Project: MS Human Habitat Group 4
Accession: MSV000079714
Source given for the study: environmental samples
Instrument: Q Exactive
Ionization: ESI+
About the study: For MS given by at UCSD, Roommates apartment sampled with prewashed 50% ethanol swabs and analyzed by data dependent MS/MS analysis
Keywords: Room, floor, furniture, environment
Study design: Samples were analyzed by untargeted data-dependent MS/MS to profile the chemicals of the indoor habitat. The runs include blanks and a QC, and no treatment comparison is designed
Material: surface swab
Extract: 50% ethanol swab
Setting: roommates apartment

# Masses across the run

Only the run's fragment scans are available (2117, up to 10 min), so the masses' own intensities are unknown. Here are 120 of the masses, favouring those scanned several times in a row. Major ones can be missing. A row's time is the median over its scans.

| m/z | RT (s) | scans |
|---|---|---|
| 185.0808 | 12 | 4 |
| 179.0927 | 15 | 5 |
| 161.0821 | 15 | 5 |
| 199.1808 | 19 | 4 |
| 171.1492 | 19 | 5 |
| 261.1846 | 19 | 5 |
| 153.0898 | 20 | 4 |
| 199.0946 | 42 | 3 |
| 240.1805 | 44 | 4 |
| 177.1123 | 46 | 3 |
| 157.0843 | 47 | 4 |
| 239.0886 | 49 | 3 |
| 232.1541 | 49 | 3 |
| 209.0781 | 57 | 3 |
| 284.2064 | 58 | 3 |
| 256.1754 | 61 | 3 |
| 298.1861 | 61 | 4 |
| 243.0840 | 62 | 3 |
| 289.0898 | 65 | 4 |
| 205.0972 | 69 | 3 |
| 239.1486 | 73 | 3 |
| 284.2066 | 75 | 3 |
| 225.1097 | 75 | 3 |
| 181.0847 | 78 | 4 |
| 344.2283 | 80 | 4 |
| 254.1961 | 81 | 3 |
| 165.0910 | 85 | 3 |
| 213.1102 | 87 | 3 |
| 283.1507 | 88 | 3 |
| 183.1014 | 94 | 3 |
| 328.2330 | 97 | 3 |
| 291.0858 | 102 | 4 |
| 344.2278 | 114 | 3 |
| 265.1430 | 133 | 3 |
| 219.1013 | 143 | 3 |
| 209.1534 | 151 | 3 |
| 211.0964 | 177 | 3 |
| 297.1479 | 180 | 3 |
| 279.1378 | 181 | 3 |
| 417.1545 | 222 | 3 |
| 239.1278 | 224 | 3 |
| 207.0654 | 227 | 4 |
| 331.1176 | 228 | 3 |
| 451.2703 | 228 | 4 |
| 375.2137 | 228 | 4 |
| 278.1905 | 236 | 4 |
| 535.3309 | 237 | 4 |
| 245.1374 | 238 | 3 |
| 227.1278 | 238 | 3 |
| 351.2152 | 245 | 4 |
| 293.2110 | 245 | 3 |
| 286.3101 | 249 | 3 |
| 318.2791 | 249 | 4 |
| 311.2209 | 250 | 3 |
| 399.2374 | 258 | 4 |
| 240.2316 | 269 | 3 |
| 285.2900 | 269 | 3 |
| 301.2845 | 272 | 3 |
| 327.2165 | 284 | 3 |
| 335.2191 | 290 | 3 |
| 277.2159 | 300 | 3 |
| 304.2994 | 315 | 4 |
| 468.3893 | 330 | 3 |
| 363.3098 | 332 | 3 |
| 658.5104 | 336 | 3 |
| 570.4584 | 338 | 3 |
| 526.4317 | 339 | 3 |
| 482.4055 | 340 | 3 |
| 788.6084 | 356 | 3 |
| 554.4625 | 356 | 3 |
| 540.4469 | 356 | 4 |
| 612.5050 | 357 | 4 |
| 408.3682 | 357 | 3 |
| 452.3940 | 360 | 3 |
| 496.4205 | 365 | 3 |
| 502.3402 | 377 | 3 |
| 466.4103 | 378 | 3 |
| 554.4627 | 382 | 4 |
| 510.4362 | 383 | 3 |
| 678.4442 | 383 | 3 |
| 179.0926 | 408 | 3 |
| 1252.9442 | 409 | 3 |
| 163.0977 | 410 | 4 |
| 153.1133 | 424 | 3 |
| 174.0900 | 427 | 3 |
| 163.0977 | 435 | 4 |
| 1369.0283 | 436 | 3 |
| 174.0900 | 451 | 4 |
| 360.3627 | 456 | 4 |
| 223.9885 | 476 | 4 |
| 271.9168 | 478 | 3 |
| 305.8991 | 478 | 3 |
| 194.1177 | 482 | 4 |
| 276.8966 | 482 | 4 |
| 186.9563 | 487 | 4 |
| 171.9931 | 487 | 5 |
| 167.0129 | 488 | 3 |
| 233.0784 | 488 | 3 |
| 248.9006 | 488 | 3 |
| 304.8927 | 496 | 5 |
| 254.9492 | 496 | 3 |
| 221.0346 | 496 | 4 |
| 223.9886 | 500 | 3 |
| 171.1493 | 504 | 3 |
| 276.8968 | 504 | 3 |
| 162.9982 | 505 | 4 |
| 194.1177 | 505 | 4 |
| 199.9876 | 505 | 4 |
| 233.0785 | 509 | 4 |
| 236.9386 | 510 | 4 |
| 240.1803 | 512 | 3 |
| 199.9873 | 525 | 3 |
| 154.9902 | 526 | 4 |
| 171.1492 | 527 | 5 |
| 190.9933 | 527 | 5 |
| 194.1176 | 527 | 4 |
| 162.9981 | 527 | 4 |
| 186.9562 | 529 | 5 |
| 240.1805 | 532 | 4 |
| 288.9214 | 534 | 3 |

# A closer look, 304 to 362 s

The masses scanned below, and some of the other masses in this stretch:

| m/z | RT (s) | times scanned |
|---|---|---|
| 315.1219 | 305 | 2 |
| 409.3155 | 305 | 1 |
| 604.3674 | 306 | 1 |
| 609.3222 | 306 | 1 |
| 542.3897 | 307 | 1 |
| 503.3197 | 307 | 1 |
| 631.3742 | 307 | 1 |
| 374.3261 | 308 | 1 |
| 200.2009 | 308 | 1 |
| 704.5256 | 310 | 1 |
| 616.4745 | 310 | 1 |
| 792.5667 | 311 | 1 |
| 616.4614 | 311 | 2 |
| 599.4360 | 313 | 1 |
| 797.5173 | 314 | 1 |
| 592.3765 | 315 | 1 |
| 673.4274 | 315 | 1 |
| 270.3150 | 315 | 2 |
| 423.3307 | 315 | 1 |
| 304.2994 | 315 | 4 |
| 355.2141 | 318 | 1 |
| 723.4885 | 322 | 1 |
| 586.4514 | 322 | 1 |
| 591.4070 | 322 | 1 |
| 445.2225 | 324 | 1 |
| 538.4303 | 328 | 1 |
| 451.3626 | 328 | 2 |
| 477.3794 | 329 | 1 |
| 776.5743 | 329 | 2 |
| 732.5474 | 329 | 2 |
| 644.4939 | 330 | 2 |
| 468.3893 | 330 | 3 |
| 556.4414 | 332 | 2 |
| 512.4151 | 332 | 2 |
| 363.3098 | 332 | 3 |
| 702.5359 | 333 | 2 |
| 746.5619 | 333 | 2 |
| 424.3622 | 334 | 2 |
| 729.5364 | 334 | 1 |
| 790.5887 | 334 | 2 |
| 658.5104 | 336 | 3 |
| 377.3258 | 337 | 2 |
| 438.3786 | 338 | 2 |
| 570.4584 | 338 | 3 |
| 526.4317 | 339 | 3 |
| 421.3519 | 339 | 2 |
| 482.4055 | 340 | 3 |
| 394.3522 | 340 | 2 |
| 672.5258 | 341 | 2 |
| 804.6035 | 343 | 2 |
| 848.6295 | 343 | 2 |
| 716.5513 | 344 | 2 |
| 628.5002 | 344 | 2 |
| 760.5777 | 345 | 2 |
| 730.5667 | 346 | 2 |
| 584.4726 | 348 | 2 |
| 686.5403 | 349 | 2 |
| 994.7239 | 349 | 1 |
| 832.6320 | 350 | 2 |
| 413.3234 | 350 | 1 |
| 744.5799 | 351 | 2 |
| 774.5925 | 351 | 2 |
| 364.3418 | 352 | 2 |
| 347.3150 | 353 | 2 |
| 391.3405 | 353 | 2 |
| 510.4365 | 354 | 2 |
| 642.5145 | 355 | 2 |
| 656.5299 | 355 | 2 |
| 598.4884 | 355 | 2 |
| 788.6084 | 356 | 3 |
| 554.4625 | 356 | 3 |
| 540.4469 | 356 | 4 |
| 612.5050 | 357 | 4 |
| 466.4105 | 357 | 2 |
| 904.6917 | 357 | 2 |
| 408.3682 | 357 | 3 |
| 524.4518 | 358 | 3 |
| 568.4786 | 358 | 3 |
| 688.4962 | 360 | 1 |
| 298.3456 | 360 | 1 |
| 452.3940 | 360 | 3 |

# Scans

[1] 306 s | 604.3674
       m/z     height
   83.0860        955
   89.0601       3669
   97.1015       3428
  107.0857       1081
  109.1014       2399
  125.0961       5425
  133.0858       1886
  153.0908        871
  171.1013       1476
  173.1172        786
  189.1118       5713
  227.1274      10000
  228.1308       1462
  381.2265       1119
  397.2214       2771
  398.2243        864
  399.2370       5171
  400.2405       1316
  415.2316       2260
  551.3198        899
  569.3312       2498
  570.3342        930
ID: Ion formula probably C30H54NO11+.
Fragment ions: 83.0860 C6H11+ | 89.0601 C4H9O2+ | 97.1015 C7H13+ | 107.0857 C8H11+ | 109.1014 C8H13+ | 125.0961 C8H13O+ | 153.0908 C9H13O2+ | 171.1013 C9H15O3+ | 173.1172 C9H17O3+ | 189.1118 C9H17O4+ | 227.1274 C12H19O4+ | 381.2265 C21H33O6+ | 397.2214 C21H33O7+ | 399.2370 C21H35O7+ | 415.2316 C21H35O8+ | 551.3198 C30H47O9+ loss of 2 H2O + NH3 | 569.3312 C30H49O10+ loss of H2O + NH3

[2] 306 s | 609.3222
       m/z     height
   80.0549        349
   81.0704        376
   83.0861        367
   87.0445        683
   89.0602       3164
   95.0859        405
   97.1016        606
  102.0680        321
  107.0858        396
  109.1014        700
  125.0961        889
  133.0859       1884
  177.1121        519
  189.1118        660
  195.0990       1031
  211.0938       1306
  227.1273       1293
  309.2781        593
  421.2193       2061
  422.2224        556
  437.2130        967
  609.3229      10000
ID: Ion formula probably C30H50NaO11+.
Fragment ions: 81.0704 C6H9+ | 83.0861 C6H11+ | 87.0445 C4H7O2+ | 89.0602 C4H9O2+ | 95.0859 C7H11+ | 97.1016 C7H13+ | 107.0858 C8H11+ | 109.1014 C8H13+ | 125.0961 C8H13O+ | 177.1121 C8H17O4+ | 189.1118 C9H17O4+ | 195.0990 C9H16NaO3+ | 211.0938 C9H16NaO4+ | 227.1273 C12H19O4+ | 309.2781 C20H37O2+ | 421.2193 C21H34NaO7+ | 437.2130 C21H34NaO8+ | 609.3229 precursor

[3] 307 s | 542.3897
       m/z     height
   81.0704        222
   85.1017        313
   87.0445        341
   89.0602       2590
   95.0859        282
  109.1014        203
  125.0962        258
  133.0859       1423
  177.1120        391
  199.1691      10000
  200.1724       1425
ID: Likely CCCCCCCCCC(=O)OCCOCCOCCOCCOCCOCCOCCOCCO (C26H52O10, [M+NH4]+). Estimated probability 0.71.
Fragment ions: 89.0602 C4H9O2+ (piece *CCOCCO) | 199.1691 C12H23O2+ (piece *CCOC(=O)CCCCCCCCC)
Structure candidates for C26H52O10 [M+NH4]+, most likely first: 0.71 CCCCCCCCCC(=O)OCCOCCOCCOCCOCCOCCOCCOCCO | 0.29 not listed

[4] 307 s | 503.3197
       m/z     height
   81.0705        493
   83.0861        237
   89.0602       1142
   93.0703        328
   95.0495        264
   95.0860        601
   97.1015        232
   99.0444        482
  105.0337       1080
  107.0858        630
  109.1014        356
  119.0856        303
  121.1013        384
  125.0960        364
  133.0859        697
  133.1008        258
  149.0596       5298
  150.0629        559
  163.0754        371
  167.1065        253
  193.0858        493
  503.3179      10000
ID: By mass alone: 125.0960 C8H13O+, 121.1013 C9H13+, 119.0856 C9H11+, 109.1014 C8H13+, 107.0858 C8H11+, 99.0444 C5H7O2+, 95.0860 C7H11+, 93.0703 C7H9+, 89.0602 C4H9O2+, 81.0705 C6H9+. Possible markers: 89.0602 (polyethylene glycol unit).

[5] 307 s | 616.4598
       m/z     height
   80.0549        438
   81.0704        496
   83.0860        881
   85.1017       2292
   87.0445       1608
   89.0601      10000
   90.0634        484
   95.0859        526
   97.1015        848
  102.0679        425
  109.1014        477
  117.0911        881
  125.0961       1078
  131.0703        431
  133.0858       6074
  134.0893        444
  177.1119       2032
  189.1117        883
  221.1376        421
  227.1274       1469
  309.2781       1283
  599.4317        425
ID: Tentatively CCCCCCCCCCOCCOCCOCCOCCOCCOCCOCCOCCOCCOCCO or a related isomer (C30H62O11, [M+NH4]+). Estimated probability 0.51.
Fragment ions: 81.0704 C6H9+ | 83.0860 C6H11+ | 85.1017 C6H13+ | 87.0445 C4H7O2+ | 89.0601 C4H9O2+ | 95.0859 C7H11+ | 97.1015 C7H13+ | 109.1014 C8H13+ | 117.0911 C6H13O2+ | 125.0961 C8H13O+ | 131.0703 C6H11O3+ | 177.1119 C8H17O4+ | 189.1117 C9H17O4+ | 221.1376 C10H21O5+ | 227.1274 C12H19O4+ | 309.2781 C20H37O2+
Structure candidates for C30H62O11 [M+NH4]+, most likely first: 0.35 CCCCCCCCCCOCCOCCOCCOCCOCCOCCOCCOCCOCCOCCO | 0.65 not listed

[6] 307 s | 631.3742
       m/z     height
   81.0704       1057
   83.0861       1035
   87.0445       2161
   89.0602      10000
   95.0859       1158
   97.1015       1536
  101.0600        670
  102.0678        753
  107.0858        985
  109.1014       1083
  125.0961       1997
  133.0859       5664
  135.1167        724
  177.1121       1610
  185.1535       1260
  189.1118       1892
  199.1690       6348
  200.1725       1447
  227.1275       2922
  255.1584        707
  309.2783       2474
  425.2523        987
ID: By mass alone: 135.1167 C10H15+, 125.0961 C8H13O+, 109.1014 C8H13+, 107.0858 C8H11+, 101.0600 C5H9O2+, 97.1015 C7H13+, 95.0859 C7H11+, 89.0602 C4H9O2+, 87.0445 C4H7O2+, 83.0861 C6H11+, 81.0704 C6H9+. Possible markers: 89.0602 (polyethylene glycol unit).

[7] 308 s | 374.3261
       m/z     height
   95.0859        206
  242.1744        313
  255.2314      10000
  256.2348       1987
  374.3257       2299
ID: [M]+ of C21H44NO4; probably bis(2-hydroxyethyl)-methyl-(2-tetradecanoyloxyethyl)azanium, CCCCCCCCCCCCCC(=O)OCC[N+](C)(CCO)CCO or a near isomer. Estimated probability 0.73.
Fragment ions: 255.2314 C16H31O2+ | 374.3257 precursor

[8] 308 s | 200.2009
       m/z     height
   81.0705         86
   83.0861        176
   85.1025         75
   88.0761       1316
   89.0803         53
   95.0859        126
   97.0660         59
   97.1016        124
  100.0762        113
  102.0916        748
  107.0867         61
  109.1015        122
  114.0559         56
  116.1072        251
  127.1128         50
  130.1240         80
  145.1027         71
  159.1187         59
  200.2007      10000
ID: [M+H]+ of C12H25NO; probably Dodecanamide, CCCCCCCCCCCC(N)=O or a near isomer. Estimated probability 0.74.
Fragment ions: 81.0705 C6H9+ | 83.0861 C6H11+ | 88.0761 C4H10NO+ | 95.0859 C7H11+ | 97.1016 C7H13+ | 100.0762 C5H10NO+ | 102.0916 C5H12NO+ loss of C7H14 | 109.1015 C8H13+ | 116.1072 C6H14NO+ loss of C6H12 | 200.2007 precursor

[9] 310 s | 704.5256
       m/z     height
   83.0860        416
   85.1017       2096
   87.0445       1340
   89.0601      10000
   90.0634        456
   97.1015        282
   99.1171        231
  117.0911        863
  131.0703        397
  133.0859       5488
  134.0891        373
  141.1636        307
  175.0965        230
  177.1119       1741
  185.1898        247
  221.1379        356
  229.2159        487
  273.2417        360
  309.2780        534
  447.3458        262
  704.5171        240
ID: By mass alone: 117.0911 C6H13O2+, 89.0601 C4H9O2+, 87.0445 C4H7O2+, 85.1017 C6H13+. Possible markers: 89.0601 (polyethylene glycol unit).

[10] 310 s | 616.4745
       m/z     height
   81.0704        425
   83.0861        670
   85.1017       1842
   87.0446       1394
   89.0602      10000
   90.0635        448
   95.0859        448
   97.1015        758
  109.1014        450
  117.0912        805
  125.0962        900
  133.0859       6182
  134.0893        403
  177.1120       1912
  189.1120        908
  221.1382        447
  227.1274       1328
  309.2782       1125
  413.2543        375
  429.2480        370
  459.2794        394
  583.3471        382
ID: By mass alone: 125.0962 C8H13O+, 117.0912 C6H13O2+, 97.1015 C7H13+, 89.0602 C4H9O2+, 87.0446 C4H7O2+, 85.1017 C6H13+, 83.0861 C6H11+. Possible markers: 89.0602 (polyethylene glycol unit).

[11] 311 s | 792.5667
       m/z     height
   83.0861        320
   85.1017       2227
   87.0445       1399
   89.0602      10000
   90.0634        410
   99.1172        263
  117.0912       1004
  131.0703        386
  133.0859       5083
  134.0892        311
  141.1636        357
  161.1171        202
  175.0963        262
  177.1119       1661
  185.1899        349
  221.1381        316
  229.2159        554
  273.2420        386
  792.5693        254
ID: Tentatively CCCCCCCCCCOCCOCCOCCOCCOCCOCCOCCOCCOCCOCCOCCOCCOCCOCCO or a related isomer (C38H78O15, [M+NH4]+). Estimated probability 0.69.
Fragment ions: 85.1017 C6H13+ | 87.0445 C4H7O2+ | 89.0602 C4H9O2+ | 117.0912 C6H13O2+ | 177.1119 C8H17O4+ | 229.2159 C14H29O2+ | 792.5693 precursor

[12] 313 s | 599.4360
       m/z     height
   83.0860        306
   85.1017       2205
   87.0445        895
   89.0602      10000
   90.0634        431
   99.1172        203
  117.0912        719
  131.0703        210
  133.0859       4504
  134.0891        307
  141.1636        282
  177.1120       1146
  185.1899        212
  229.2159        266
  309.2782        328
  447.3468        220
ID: Comes out with scan 5, and together they fit one molecule, C30H62O11, as [M+NH4]+ there and [M+H]+ here. Tentatively CCCCCCCCCCOCCOCCOCCOCCOCCOCCOCCOCCOCCOCCO or a related isomer (C30H62O11, [M+H]+). Estimated probability 0.58.
Fragment ions: 85.1017 C6H13+ | 87.0445 C4H7O2+ | 89.0602 C4H9O2+ | 117.0912 C6H13O2+ | 177.1120 C8H17O4+

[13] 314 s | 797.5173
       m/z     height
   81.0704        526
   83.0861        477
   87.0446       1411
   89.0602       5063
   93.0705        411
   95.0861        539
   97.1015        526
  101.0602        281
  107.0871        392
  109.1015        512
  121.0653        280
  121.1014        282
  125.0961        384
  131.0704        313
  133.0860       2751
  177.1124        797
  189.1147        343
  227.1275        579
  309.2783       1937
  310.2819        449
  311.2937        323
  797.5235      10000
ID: By mass alone: 131.0704 C6H11O3+, 125.0961 C8H13O+, 121.1014 C9H13+, 121.0653 C8H9O+, 109.1015 C8H13+, 101.0602 C5H9O2+, 97.1015 C7H13+, 95.0861 C7H11+, 93.0705 C7H9+, 89.0602 C4H9O2+, 87.0446 C4H7O2+, 83.0861 C6H11+, 81.0704 C6H9+. Possible markers: 89.0602 (polyethylene glycol unit).

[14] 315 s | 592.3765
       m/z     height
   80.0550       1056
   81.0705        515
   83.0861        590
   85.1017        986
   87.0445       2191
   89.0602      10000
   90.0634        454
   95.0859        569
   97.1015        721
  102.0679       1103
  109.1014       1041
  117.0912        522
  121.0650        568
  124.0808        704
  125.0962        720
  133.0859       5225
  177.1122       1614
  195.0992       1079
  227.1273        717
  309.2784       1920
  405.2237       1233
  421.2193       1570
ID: By mass alone: 125.0962 C8H13O+, 121.0650 C8H9O+, 117.0912 C6H13O2+, 109.1014 C8H13+, 97.1015 C7H13+, 95.0859 C7H11+, 89.0602 C4H9O2+, 87.0445 C4H7O2+, 85.1017 C6H13+, 83.0861 C6H11+, 81.0705 C6H9+. Possible markers: 89.0602 (polyethylene glycol unit).

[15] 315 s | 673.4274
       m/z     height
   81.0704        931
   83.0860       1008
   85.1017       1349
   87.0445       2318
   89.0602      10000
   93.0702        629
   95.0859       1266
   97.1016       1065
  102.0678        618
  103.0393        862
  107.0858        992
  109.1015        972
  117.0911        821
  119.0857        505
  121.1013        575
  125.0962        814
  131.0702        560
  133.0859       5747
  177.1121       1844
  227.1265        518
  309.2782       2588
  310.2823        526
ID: By mass alone: 131.0702 C6H11O3+, 125.0962 C8H13O+, 121.1013 C9H13+, 119.0857 C9H11+, 117.0911 C6H13O2+, 109.1015 C8H13+, 107.0858 C8H11+, 103.0393 C4H7O3+, 97.1016 C7H13+, 95.0859 C7H11+, 93.0702 C7H9+, 89.0602 C4H9O2+, 87.0445 C4H7O2+, 85.1017 C6H13+, 83.0860 C6H11+, 81.0704 C6H9+. Possible markers: 89.0602 (polyethylene glycol unit). Formula candidates: C39H61O9+, score 0.12.

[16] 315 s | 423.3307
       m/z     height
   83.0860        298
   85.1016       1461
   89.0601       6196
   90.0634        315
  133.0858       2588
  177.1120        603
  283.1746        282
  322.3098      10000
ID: Ion formula C22H47O7+; adduct and structure open. Estimated probability 0.97. Class: Organooxygen compounds.
Fragment ions: 85.1016 C6H13+ | 89.0601 C4H9O2+ | 177.1120 C8H17O4+

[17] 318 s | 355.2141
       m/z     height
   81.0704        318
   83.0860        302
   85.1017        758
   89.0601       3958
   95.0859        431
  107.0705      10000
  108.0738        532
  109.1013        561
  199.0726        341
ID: Tentatively 2-(2-dodecoxyethoxy)ethyl hydrogen sulfate, CCCCCCCCCCCCOCCOCCOS(=O)(=O)O or a related isomer (C16H34O6S, [M+H]+). Estimated probability 0.55.
Fragment ions: 85.1017 C6H13+ | 89.0601 C4H9O2+ | 95.0859 C7H11+ | 107.0705 C4H11O3+ | 109.1013 C8H13+

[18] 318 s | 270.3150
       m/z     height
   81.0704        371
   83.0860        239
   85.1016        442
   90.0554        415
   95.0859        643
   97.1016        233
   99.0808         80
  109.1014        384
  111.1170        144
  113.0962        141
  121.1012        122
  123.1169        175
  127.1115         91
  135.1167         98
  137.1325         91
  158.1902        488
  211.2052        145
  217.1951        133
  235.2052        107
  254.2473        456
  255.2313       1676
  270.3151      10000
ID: Ion formula C18H40N+; adduct and structure open. A better scan would help confirm this.

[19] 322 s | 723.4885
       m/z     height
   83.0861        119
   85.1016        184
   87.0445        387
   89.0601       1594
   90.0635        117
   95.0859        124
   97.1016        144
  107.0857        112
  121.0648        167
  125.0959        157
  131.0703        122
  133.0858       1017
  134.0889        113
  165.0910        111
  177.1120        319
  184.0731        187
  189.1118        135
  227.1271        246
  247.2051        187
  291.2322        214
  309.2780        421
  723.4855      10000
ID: Ion formula probably C35H72NaO13+. This ion alone may not settle the call. Estimated probability 0.67.
Fragment ions: 83.0861 C6H11+ | 85.1016 C6H13+ | 87.0445 C4H7O2+ | 89.0601 C4H9O2+ | 95.0859 C7H11+ | 97.1016 C7H13+ | 107.0857 C8H11+ | 121.0648 C8H9O+ | 125.0959 C8H13O+ | 131.0703 C6H11O3+ | 165.0910 C10H13O2+ | 177.1120 C8H17O4+ | 189.1118 C9H17O4+ | 227.1271 C12H19O4+ | 247.2051 C17H27O+ | 291.2322 C19H31O2+ | 723.4855 precursor

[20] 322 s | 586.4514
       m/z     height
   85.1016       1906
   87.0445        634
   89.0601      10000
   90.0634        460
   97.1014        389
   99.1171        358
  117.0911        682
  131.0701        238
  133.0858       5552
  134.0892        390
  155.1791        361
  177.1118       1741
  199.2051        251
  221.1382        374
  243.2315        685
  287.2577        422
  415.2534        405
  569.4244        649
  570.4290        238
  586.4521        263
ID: Tentatively CCCCCCCCCCCOCCOCCOCCOCCOCCOCCOCCOCCOCCO or a related isomer (C29H60O10, [M+NH4]+). Estimated probability 0.60.
Fragment ions: 85.1016 C6H13+ | 87.0445 C4H7O2+ | 89.0601 C4H9O2+ | 117.0911 C6H13O2+ | 177.1118 C8H17O4+ | 243.2315 C15H31O2+ | 287.2577 C17H35O3+ | 415.2534 C18H39O10+ | 569.4244 C29H61O10+ loss of NH3 | 586.4521 precursor

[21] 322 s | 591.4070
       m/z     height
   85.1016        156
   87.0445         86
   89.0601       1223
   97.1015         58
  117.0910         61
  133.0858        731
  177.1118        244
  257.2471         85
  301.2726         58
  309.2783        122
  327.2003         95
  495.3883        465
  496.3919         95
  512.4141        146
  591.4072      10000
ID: Appears at about the same time as scan 20, and the two masses fit one molecule, C29H60O10, as [M+NH4]+ there and [M+Na]+ here. So this ion is probably C29H60NaO10+.
Fragment ions: 85.1016 C6H13+ | 87.0445 C4H7O2+ | 89.0601 C4H9O2+ | 97.1015 C7H13+ | 117.0910 C6H13O2+ | 177.1118 C8H17O4+ | 257.2471 C16H33O2+ | 301.2726 C18H37O3+ | 309.2783 C20H37O2+ | 327.2003 C14H31O8+ | 495.3883 C26H55O8+ loss of C3H5NaO2 | 591.4072 precursor

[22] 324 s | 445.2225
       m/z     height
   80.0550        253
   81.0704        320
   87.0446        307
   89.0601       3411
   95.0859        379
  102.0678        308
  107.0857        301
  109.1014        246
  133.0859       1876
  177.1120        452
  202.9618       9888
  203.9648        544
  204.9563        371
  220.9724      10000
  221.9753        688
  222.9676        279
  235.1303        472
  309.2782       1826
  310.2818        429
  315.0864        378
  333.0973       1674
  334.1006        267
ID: Likely Docusate, CCCCC(CC)COC(=O)CC(C(=O)OCC(CC)CCCC)S(=O)(=O)O (C20H38O7S, [M+Na]+). Estimated probability 0.71.
Fragment ions: 89.0601 C4H9O2+ | 177.1120 C8H17O4+ | 202.9618 C4H4NaO6S+ | 220.9724 C4H6NaO7S+ | 235.1303 C12H20NaO3+ | 333.0973 C12H22NaO7S+
Structure candidates for C20H38O7S [M+Na]+, most likely first: 0.71 Docusate, CCCCC(CC)COC(=O)CC(C(=O)OCC(CC)CCCC)S(=O)(=O)O | 0.06 1,4-dioctoxy-1,4-dioxobutane-2-sulfonic acid, CCCCCCCCOC(=O)CC(C(=O)OCCCCCCCC)S(=O)(=O)O | 0.23 not listed

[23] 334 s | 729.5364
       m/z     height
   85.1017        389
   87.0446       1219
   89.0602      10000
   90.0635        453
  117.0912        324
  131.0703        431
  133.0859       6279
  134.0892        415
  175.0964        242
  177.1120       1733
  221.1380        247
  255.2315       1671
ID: Ion formula probably C37H77O13+. Estimated probability 0.82.
Fragment ions: 87.0446 C4H7O2+ | 89.0602 C4H9O2+ | 131.0703 C6H11O3+ | 177.1120 C8H17O4+ | 255.2315 C16H31O2+

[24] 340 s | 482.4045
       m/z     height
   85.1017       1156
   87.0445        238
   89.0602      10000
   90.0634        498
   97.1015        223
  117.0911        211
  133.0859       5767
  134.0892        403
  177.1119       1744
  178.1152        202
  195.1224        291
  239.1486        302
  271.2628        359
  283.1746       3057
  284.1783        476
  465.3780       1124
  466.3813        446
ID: Likely formula C25H52O7 ([M+NH4]+, ion C25H56NO7+). Estimated probability 0.86. Class: Organooxygen compounds.
Fragment ions: 85.1017 C6H13+ | 283.1746 C12H27O7+ | 465.3780 C25H53O7+ loss of NH3
Structure candidates for C25H52O7 [M+NH4]+, most likely first: 0.27 CCCCCCCCCCCCCOCCOCCOCCOCCOCCOCCO | 0.08 CCCCCCCCCCCC(C)OCCOCCOCCOCCOCCOCCO (in silico) | 0.65 not listed

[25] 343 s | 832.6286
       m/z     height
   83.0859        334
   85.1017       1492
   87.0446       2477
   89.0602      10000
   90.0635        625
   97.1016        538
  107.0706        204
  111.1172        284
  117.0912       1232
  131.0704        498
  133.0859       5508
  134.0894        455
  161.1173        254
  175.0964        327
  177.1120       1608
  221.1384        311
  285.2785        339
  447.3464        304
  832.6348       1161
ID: By mass alone: 117.0912 C6H13O2+, 97.1016 C7H13+, 89.0602 C4H9O2+, 87.0446 C4H7O2+, 85.1017 C6H13+. Possible markers: 89.0602 (polyethylene glycol unit).

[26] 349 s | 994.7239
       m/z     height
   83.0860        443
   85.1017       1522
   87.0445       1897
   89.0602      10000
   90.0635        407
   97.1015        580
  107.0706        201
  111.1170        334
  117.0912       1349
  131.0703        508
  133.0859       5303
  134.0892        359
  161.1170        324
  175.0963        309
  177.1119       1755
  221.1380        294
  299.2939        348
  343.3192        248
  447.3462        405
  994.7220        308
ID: Likely formula C49H100O18 ([M+NH4]+, ion C49H104NO18+). Estimated probability 0.82.
Fragment ions: 83.0860 C6H11+ | 85.1017 C6H13+ | 87.0445 C4H7O2+ | 89.0602 C4H9O2+ | 97.1015 C7H13+ | 117.0912 C6H13O2+ | 131.0703 C6H11O3+ | 177.1119 C8H17O4+ | 447.3462 C28H47O4+ | 994.7220 precursor
Structure candidates for C49H100O18 [M+NH4]+, most likely first: 0.44 CCCCCCCCCCCCCCCOCCOCCOCCOCCOCCOCCOCCOCCOCCOCCOCCOCCOCCOCCOCCOCCOCCO | 0.56 not listed

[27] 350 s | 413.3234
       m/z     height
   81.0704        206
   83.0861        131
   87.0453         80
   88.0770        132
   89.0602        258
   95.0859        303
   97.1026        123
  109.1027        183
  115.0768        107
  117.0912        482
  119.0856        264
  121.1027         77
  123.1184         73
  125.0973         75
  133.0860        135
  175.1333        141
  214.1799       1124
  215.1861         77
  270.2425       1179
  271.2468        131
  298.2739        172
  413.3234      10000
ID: Ion formula C22H46NaO5+; adduct and structure open. This ion alone may not settle the call.

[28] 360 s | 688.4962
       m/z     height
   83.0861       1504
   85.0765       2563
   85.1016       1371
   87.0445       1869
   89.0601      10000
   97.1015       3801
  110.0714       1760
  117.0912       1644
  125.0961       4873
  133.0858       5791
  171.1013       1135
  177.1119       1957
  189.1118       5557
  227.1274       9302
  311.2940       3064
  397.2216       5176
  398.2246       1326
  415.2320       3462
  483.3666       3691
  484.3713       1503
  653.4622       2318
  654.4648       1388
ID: Ion formula probably C37H70NO10+.
Fragment ions: 83.0861 C6H11+ | 85.1016 C6H13+ | 87.0445 C4H7O2+ | 97.1015 C7H13+ | 117.0912 C6H13O2+ | 125.0961 C8H13O+ | 171.1013 C9H15O3+ | 189.1118 C9H17O4+ | 227.1274 C12H19O4+ | 311.2940 C20H39O2+ | 415.2320 C21H35O8+ | 483.3666 C28H51O6+ | 653.4622 C37H65O9+ loss of H2O + NH3

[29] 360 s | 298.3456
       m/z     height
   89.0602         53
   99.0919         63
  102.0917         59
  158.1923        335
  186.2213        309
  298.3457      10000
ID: Ion formula probably C20H44N+.

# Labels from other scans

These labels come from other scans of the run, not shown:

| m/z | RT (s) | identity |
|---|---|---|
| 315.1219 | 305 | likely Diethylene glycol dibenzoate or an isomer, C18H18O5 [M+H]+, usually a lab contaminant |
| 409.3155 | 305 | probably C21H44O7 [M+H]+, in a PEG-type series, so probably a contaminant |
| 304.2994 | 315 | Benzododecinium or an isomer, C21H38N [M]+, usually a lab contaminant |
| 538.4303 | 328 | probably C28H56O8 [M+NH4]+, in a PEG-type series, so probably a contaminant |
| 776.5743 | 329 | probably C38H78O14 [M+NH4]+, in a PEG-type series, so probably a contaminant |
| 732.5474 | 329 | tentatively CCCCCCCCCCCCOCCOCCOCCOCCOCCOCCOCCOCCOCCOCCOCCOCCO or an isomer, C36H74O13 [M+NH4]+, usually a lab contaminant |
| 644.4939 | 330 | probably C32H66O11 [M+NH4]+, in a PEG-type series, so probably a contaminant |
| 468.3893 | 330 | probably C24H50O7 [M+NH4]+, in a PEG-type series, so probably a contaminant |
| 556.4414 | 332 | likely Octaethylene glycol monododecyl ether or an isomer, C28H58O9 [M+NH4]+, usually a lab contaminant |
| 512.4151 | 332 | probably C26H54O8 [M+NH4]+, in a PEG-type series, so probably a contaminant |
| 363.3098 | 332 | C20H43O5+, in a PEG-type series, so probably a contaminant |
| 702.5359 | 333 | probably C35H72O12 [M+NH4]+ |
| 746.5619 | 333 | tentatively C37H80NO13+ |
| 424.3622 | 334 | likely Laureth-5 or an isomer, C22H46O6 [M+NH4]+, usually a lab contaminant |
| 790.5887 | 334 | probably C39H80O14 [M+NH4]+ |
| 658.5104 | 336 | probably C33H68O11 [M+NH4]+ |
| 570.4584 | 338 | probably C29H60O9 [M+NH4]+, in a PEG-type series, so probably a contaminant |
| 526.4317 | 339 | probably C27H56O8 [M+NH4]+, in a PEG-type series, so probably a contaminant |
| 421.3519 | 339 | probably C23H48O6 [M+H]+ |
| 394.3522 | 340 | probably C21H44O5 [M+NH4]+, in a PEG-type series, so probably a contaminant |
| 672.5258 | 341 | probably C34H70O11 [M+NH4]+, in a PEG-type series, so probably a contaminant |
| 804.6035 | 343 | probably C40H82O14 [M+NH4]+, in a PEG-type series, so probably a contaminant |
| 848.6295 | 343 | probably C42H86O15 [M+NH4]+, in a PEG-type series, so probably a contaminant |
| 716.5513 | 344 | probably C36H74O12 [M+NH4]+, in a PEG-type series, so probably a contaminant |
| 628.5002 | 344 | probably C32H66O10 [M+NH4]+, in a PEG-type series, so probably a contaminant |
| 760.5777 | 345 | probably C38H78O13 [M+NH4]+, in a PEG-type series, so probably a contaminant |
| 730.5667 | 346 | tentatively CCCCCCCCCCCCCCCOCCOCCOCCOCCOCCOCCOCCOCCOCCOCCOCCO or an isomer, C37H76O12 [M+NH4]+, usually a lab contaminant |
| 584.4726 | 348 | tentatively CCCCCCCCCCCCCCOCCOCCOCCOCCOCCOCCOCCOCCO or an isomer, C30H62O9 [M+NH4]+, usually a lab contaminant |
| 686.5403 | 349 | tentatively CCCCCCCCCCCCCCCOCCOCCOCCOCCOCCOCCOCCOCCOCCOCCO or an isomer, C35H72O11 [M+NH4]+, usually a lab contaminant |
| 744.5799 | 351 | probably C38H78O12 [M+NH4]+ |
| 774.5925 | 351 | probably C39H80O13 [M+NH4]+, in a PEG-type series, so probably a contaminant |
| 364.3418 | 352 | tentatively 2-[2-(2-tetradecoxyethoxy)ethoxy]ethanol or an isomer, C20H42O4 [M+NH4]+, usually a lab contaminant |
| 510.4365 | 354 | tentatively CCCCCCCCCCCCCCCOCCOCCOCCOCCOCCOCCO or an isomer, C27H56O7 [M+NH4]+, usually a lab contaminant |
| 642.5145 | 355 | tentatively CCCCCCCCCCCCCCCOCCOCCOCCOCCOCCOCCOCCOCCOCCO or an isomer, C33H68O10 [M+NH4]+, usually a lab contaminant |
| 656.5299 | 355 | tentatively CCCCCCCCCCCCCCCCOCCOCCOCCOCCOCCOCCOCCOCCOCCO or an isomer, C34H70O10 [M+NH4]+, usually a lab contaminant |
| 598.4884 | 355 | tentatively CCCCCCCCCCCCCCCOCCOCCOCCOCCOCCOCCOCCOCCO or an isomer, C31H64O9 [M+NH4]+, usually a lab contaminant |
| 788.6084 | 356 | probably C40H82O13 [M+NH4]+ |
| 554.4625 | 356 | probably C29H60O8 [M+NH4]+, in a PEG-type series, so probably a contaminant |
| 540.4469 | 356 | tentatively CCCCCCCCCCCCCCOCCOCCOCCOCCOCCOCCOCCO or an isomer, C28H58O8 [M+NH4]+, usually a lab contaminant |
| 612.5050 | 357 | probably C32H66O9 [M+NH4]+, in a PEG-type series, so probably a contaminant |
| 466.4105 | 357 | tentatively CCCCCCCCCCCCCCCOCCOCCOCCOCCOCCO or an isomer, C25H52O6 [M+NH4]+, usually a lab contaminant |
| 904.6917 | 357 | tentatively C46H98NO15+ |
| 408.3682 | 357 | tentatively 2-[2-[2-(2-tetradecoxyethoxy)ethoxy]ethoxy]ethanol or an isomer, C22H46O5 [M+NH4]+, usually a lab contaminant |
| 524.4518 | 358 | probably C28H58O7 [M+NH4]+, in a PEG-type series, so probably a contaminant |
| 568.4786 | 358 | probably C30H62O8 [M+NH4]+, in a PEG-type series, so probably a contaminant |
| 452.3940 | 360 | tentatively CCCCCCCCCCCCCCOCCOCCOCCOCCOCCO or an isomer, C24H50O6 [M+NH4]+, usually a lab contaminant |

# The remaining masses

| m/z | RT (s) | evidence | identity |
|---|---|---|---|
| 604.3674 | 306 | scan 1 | tentatively C30H54NO11+ |
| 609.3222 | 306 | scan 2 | tentatively C30H50NaO11+ |
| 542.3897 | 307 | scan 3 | likely CCCCCCCCCC(=O)OCCOCCOCCOCCOCCOCCOCCOCCO, C26H52O10 [M+NH4]+, usually a lab contaminant |
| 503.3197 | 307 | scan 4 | unlabelled |
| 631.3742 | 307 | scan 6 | unlabelled |
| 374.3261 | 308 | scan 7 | likely bis(2-hydroxyethyl)-methyl-(2-tetradecanoyloxyethyl)azanium or an isomer, C21H44NO4 [M]+, usually a lab contaminant |
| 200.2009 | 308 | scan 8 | likely Dodecanamide or an isomer, C12H25NO [M+H]+, usually a lab contaminant |
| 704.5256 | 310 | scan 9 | unlabelled |
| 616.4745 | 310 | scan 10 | unlabelled |
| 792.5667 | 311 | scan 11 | tentatively CCCCCCCCCCOCCOCCOCCOCCOCCOCCOCCOCCOCCOCCOCCOCCOCCOCCO or an isomer, C38H78O15 [M+NH4]+, usually a lab contaminant |
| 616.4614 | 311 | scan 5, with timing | probably [M+NH4]+ of the molecule that gives 599.4360 (tentatively CCCCCCCCCCOCCOCCOCCOCCOCCOCCOCCOCCOCCOCCO or an isomer), usually a lab contaminant |
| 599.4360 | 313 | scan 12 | tentatively CCCCCCCCCCOCCOCCOCCOCCOCCOCCOCCOCCOCCOCCO or an isomer, C30H62O11 [M+H]+, usually a lab contaminant |
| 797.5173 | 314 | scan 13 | unlabelled |
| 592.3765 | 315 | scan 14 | unlabelled |
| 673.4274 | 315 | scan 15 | unlabelled |
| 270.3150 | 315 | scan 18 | probably C18H40N+ |
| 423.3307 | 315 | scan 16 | C22H47O7+, in a PEG-type series, so probably a contaminant |
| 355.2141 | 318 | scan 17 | tentatively 2-(2-dodecoxyethoxy)ethyl hydrogen sulfate or an isomer, C16H34O6S [M+H]+, usually a lab contaminant |
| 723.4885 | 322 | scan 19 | tentatively C35H72NaO13+ |
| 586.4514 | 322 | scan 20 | tentatively CCCCCCCCCCCOCCOCCOCCOCCOCCOCCOCCOCCOCCO or an isomer, C29H60O10 [M+NH4]+, usually a lab contaminant |
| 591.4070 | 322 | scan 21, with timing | probably [M+Na]+ of the molecule that gives 586.4514 (tentatively CCCCCCCCCCCOCCOCCOCCOCCOCCOCCOCCOCCOCCO or an isomer), usually a lab contaminant |
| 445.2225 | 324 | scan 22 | likely Docusate, C20H38O7S [M+Na]+, usually a lab contaminant |
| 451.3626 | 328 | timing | probably [M+H]+ of the molecule that gives 468.3893 (C24H50O7), in a PEG-type series, so probably a contaminant |
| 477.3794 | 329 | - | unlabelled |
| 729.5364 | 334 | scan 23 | tentatively C37H77O13+ |
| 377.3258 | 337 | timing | probably [M+H]+ of the molecule that gives 394.3522 (C21H44O5), in a PEG-type series, so probably a contaminant |
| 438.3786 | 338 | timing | probably [M+NH4]+ of the molecule that gives 421.3519 (C23H48O6) |
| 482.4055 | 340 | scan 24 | probably C25H52O7 [M+NH4]+, in a PEG-type series, so probably a contaminant |
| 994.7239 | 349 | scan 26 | probably C49H100O18 [M+NH4]+, in a PEG-type series, so probably a contaminant |
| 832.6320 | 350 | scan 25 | unlabelled |
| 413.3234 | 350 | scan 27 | probably C22H46NaO5+ |
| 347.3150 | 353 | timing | probably [M+H]+ of the molecule that gives 364.3418 (tentatively 2-[2-(2-tetradecoxyethoxy)ethoxy]ethanol or an isomer), usually a lab contaminant |
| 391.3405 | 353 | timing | probably [M+H]+ of the molecule that gives 408.3682 (C22H46O5), usually a lab contaminant |
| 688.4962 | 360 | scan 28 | tentatively C37H70NO10+ |
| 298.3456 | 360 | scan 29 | tentatively C20H44N+ |

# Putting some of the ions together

- At 313 s, 2 masses probably come from one molecule, tentatively CCCCCCCCCCOCCOCCOCCOCCOCCOCCOCCOCCOCCOCCO or an isomer (C30H62O11), usually a lab contaminant: 599.4360 [M+H]+ and 616.4614 [M+NH4]+.
- At 322 s, 2 masses probably come from one molecule, tentatively CCCCCCCCCCCOCCOCCOCCOCCOCCOCCOCCOCCOCCO or an isomer (C29H60O10), usually a lab contaminant: 586.4514 [M+NH4]+ and 591.4070 [M+Na]+.
- At 330 s, 2 masses probably come from one molecule, C24H50O7, in a PEG-type series, so probably a contaminant: 468.3893 [M+NH4]+ and 451.3626 [M+H]+.
- At 339 s, 2 masses probably come from one molecule, C23H48O6: 421.3519 [M+H]+ and 438.3786 [M+NH4]+.
- At 340 s, 2 masses probably come from one molecule, C21H44O5, in a PEG-type series, so probably a contaminant: 394.3522 [M+NH4]+ and 377.3258 [M+H]+.
- At 352 s, 2 masses probably come from one molecule, tentatively 2-[2-(2-tetradecoxyethoxy)ethoxy]ethanol or an isomer (C20H42O4), usually a lab contaminant: 364.3418 [M+NH4]+ and 347.3150 [M+H]+.
- At 357 s, 2 masses probably come from one molecule, tentatively 2-[2-[2-(2-tetradecoxyethoxy)ethoxy]ethoxy]ethanol or an isomer (C22H46O5), usually a lab contaminant: 408.3682 [M+NH4]+ and 391.3405 [M+H]+.